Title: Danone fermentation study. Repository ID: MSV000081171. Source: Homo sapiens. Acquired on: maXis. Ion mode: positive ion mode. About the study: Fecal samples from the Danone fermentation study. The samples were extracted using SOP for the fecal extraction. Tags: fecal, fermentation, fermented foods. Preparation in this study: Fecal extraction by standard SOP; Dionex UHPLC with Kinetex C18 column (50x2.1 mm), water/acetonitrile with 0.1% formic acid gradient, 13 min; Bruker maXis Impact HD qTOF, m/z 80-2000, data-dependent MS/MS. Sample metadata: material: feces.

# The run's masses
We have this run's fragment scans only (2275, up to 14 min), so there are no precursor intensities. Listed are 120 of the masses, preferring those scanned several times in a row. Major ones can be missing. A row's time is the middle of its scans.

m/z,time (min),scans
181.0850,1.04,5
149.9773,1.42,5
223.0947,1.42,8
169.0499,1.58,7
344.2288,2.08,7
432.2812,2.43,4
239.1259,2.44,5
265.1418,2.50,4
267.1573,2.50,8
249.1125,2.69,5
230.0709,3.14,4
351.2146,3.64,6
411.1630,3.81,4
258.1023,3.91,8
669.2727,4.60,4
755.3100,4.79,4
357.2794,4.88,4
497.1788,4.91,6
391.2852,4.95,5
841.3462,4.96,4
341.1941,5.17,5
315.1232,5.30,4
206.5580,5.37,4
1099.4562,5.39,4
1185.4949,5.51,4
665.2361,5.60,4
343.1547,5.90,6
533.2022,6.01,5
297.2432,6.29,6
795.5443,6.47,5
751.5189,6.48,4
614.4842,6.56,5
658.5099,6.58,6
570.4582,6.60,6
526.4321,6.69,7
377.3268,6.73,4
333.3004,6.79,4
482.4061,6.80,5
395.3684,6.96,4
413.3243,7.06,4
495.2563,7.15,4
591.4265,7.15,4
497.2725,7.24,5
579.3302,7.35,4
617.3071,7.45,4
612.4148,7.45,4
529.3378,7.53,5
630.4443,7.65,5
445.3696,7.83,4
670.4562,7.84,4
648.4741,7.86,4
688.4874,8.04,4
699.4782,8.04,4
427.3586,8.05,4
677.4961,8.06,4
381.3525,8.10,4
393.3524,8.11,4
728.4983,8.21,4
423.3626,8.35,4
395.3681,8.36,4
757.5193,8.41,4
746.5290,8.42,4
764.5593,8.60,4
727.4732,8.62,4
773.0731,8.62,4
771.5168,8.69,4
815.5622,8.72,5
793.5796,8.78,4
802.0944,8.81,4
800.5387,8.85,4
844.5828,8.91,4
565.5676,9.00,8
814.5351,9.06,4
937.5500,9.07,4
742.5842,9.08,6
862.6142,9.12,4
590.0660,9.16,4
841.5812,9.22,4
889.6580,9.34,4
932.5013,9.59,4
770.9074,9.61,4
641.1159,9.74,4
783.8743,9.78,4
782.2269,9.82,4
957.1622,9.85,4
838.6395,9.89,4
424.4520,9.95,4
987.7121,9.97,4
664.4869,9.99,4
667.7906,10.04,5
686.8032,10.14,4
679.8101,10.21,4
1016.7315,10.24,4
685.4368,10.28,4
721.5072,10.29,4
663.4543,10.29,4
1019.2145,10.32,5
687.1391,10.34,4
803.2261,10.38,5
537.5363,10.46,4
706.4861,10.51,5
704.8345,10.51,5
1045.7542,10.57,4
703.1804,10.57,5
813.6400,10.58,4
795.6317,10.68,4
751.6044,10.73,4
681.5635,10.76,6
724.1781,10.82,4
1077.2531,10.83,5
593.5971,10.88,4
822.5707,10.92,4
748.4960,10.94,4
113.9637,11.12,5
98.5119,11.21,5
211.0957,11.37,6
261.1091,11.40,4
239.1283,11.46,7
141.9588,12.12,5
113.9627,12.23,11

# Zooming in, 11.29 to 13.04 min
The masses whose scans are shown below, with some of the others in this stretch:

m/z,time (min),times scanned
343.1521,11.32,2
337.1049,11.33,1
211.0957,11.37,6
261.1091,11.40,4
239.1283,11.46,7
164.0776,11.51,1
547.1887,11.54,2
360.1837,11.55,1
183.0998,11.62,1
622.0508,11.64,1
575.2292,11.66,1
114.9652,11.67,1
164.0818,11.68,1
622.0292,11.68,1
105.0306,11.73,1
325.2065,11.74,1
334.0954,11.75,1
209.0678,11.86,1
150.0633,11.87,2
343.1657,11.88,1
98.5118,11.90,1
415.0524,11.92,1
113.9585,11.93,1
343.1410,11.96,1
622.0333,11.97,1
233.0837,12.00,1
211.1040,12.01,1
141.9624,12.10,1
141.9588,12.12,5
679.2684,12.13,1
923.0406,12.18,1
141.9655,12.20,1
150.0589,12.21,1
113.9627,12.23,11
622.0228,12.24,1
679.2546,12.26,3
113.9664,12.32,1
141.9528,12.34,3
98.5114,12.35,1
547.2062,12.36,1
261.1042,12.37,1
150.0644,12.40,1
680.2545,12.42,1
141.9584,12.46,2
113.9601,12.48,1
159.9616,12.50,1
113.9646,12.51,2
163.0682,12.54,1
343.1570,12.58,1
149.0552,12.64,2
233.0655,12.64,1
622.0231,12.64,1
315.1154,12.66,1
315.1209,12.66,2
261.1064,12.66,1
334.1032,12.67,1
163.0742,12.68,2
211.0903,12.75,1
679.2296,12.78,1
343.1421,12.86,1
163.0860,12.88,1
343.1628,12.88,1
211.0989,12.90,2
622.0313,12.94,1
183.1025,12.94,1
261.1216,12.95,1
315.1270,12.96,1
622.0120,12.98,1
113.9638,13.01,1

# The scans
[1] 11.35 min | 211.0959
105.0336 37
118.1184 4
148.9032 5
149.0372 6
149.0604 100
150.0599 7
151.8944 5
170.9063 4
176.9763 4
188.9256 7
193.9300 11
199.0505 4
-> [M+H]+ of C11H14O4, probably 2-(2-Hydroxyethoxy)ethyl benzoate, O=C(OCCOCCO)c1ccccc1. (p = 0.73). Class: Benzene and substituted derivatives. A better scan would help confirm this.
Ranked candidates for C11H14O4 [M+H]+:
2-(2-Hydroxyethoxy)ethyl benzoate, O=C(OCCOCCO)c1ccccc1 0.73
other 0.27
Assigned peaks:
m/z 149.0604 C9H9O2+ (*CCOC(=O)c1ccccc1)
m/z 105.0336 C7H5O+ benzoyl

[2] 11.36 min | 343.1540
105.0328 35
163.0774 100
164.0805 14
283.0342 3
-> Ion formula C20H23O5+; adduct and structure open. A better scan would help confirm this. Much of the strong signal is not assigned to this ion.

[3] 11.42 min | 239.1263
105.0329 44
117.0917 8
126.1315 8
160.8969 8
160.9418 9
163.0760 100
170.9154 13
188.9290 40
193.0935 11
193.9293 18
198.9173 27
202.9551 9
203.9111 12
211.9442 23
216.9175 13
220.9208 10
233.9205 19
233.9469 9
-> Tentative composition C13H19O4+. A better scan would help confirm this. Much of the strong signal is not assigned to this ion.

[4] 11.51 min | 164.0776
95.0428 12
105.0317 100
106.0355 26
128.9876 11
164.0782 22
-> Tentative composition C10H11O2+. The selected precursor is its M+1 isotope peak.

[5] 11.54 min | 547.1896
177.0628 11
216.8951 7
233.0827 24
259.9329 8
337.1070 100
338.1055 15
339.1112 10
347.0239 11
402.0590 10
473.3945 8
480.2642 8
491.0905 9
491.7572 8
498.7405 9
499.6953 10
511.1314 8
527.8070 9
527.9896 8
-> Tentative composition C30H31N2O6S+. (p = 0.63).
Ranked candidates for C30H30N2O6S [M+H]+:
CCOC(Cc1ccc(OCc2ccc(Sc3ccc(-c4cc(C(=O)NC)no4)cc3)cc2C)cc1)C(=O)O 0.20
other 0.80
Assigned peaks:
m/z 338.1055 C16H20NO5S+
m/z 337.1070 C20H17O5+

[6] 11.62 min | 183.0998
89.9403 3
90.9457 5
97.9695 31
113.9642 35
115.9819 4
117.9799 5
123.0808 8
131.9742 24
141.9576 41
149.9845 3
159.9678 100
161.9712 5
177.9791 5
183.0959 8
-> Reads as inorganic or metal-containing ion. (p = 0.80)

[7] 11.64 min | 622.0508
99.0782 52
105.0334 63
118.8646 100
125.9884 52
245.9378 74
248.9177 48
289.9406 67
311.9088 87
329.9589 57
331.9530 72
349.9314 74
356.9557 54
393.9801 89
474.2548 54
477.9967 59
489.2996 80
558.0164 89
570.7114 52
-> Reads as inorganic or metal-containing ion. (p = 0.65)

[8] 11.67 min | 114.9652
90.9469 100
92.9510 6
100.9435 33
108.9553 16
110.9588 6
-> Reads as inorganic or metal-containing ion. (p = 0.80)

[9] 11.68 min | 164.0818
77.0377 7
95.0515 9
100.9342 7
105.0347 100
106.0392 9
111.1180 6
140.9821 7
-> Ion formula C8H10N3O+; adduct and structure open. A better scan would help confirm this.

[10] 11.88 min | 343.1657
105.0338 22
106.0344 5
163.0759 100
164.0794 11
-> Candidate ion formulas, none certain: C19H23N2O4+ 0.66. If right, neutral C19H22N2O4, [M+H]+. Under C19H23N2O4+: assigned product ions: 163.0759 C10H11O2+, 105.0338 C7H5O+.

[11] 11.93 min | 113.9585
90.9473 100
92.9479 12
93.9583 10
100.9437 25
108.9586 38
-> Reads as inorganic or metal-containing ion. (p = 0.80)

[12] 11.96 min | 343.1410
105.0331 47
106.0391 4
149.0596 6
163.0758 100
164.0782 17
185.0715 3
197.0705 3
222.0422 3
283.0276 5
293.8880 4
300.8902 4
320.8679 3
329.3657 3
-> Candidate ion formulas, none certain: C17H19N4O4+ 0.13.

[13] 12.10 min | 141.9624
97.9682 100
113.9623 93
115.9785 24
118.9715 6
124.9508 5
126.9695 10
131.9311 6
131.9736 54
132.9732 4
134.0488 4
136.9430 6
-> Reads as inorganic or metal-containing ion. (p = 0.80)

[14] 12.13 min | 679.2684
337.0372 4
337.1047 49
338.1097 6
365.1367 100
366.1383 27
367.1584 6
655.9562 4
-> Tentative composition C35H44NaO12+. A better scan would help confirm this. (p = 0.70)

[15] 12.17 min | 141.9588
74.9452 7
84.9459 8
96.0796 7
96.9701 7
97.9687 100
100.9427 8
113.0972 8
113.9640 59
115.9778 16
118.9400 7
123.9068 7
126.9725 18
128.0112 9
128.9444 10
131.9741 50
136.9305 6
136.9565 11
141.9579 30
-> Reads as inorganic or metal-containing ion. (p = 0.80)

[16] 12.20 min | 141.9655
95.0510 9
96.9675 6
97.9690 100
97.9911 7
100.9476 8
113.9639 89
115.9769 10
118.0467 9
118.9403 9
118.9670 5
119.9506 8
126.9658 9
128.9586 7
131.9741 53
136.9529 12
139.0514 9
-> Reads as inorganic or metal-containing ion. (p = 0.80)

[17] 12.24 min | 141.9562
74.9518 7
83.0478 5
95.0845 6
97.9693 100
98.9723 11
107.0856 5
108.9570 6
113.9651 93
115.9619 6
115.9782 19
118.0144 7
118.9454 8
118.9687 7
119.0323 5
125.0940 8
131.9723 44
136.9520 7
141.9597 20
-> Reads as inorganic or metal-containing ion. (p = 0.80)

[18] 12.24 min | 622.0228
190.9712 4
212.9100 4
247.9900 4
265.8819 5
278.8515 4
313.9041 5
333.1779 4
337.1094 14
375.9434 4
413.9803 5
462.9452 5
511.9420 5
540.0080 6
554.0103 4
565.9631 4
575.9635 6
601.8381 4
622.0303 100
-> Reads as inorganic or metal-containing ion. (p = 0.65)

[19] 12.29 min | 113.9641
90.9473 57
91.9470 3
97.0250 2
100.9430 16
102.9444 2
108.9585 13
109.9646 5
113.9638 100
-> Reads as inorganic or metal-containing ion. (p = 0.80)

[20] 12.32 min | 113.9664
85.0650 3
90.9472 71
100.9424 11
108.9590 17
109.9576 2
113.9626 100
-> Reads as inorganic or metal-containing ion. A better scan would help confirm this. (p = 0.77)

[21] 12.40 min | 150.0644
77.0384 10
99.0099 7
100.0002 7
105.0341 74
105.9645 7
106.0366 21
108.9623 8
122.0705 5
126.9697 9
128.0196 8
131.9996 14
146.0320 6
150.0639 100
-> By mass alone: 122.0705 C6H8N3+, 77.0384 C6H5+.

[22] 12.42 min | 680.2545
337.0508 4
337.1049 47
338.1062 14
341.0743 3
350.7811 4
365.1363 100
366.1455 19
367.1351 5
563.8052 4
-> Candidate ion formulas, none certain: C32H42NO15+ 0.57. Under C32H42NO15+: peaks explained: 365.1363 C22H21O5+, 337.1049 C20H17O5+.

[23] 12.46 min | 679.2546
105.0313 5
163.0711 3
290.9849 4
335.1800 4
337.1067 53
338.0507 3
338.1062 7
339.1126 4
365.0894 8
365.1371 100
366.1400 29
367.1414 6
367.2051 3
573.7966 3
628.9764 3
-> Unknown.

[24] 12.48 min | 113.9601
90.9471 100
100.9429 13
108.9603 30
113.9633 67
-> Reads as inorganic or metal-containing ion. A better scan would help confirm this. (p = 0.77)

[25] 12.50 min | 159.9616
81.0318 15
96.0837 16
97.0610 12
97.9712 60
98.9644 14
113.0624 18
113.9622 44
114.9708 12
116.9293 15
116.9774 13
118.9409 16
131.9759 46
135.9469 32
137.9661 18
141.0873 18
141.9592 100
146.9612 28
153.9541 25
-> Reads as inorganic or metal-containing ion. (p = 0.65)

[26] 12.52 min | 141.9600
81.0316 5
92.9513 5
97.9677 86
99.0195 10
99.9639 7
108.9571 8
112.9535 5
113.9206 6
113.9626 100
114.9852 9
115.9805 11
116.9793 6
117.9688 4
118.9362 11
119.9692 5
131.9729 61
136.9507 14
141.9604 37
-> Reads as inorganic or metal-containing ion. (p = 0.80)

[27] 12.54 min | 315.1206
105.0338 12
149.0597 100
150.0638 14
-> Likely Diethylene glycol dibenzoate, O=C(OCCOCCOC(=O)c1ccccc1)c1ccccc1 or a close isomer (C18H18O5, [M+H]+). (p = 0.89).
Ranked candidates for C18H18O5 [M+H]+:
Diethylene glycol dibenzoate, O=C(OCCOCCOC(=O)c1ccccc1)c1ccccc1 0.42
other 0.58
Assigned peaks:
m/z 149.0597 C9H9O2+
m/z 105.0338 C7H5O+

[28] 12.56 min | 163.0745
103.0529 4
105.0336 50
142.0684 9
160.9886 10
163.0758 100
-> Tentative composition C10H11O2+. (p = 0.62).
Ranked candidates for C10H10O2 [M+H]+:
Benzoylacetone, CC(=O)CC(=O)c1ccccc1 0.35
other 0.65
Assigned peaks:
m/z 163.0758 C10H11O2+ precursor
m/z 105.0336 C7H5O+ loss of C3H6O

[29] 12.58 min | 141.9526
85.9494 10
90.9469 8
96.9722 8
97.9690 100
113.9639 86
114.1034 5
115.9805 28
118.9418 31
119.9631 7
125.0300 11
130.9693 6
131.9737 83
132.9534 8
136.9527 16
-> Reads as inorganic or metal-containing ion. (p = 0.80)

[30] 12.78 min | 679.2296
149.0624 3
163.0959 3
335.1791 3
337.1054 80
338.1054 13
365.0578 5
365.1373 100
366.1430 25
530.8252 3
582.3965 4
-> Candidate ion formulas, none certain: C26H39N4O17+ 0.12.

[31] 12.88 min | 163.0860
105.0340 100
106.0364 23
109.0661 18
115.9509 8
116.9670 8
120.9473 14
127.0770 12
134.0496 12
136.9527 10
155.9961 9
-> Tentative composition C9H11N2O+. A better scan would help confirm this. (p = 0.71).
Assigned peaks:
m/z 105.0340 C7H5O+ loss of C2H6N2

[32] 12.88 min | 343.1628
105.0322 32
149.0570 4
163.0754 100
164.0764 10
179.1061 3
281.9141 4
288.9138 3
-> C19H23N2O4+; most likely C19H22N2O4 as [M+H]+. No structure assigned. A better scan would help confirm this. (p = 0.75).
Assigned peaks:
m/z 163.0754 C10H11O2+

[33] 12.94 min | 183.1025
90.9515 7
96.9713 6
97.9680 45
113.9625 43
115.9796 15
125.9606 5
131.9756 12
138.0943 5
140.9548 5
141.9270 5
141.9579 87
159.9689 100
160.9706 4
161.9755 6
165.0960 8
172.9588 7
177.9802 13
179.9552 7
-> Reads as inorganic or metal-containing ion. (p = 0.80)

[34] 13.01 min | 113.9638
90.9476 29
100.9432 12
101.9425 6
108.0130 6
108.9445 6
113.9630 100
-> Reads as inorganic or metal-containing ion. (p = 0.65)

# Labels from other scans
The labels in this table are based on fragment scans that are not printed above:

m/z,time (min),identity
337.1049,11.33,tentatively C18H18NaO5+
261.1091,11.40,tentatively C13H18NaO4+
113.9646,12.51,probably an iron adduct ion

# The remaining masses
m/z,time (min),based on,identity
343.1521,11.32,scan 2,probably C20H23O5+ (the spectrum may be mixed)
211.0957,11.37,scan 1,"likely 2-(2-Hydroxyethoxy)ethyl benzoate, C11H14O4 [M+H]+, usually a lab contaminant"
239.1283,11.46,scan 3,tentatively C13H19O4+ (the spectrum may be mixed)
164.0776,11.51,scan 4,perhaps an isotope peak of C10H11O2+
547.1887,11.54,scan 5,tentatively C30H31N2O6S+
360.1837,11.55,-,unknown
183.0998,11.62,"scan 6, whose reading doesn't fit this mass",unknown
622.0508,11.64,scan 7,probably an inorganic or metal-containing ion
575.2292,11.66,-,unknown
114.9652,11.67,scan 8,probably an inorganic or metal-containing ion
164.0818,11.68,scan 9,probably C8H10N3O+
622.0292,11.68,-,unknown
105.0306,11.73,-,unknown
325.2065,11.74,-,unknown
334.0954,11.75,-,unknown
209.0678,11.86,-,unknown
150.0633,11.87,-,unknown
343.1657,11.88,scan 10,unknown
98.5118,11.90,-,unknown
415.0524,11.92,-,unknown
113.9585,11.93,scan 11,probably an inorganic or metal-containing ion
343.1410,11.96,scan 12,unknown
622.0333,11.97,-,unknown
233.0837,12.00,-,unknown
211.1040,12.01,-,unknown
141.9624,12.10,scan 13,probably an inorganic or metal-containing ion
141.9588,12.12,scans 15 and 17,probably an inorganic or metal-containing ion
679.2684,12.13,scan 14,tentatively C35H44NaO12+
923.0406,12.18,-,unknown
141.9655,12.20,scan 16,probably an inorganic or metal-containing ion
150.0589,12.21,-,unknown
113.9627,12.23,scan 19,probably an inorganic or metal-containing ion
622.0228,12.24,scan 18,probably an inorganic or metal-containing ion
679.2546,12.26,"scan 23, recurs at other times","unknown (perhaps background, or a peak's tail)"
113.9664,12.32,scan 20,probably an inorganic or metal-containing ion
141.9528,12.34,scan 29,probably an inorganic or metal-containing ion
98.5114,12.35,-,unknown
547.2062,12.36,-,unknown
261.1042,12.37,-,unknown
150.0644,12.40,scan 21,unknown
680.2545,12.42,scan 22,unknown
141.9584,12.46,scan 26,probably an inorganic or metal-containing ion
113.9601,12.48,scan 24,probably an inorganic or metal-containing ion
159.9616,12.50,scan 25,probably an inorganic or metal-containing ion
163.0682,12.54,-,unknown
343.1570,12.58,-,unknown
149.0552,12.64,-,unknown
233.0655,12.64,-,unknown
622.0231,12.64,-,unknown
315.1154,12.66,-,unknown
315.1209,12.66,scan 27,"likely Diethylene glycol dibenzoate or an isomer, C18H18O5 [M+H]+, usually a lab contaminant"
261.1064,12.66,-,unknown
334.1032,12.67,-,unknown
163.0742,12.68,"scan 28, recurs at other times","tentatively C10H11O2+ (perhaps background, or a peak's tail)"
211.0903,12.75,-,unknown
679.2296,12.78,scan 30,unknown
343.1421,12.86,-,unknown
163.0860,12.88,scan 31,tentatively C9H11N2O+
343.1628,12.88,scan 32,probably C19H22N2O4 [M+H]+
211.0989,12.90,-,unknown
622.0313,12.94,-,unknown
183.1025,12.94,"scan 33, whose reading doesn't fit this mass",unknown
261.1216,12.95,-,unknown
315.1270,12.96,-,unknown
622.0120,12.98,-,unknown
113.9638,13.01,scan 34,probably an inorganic or metal-containing ion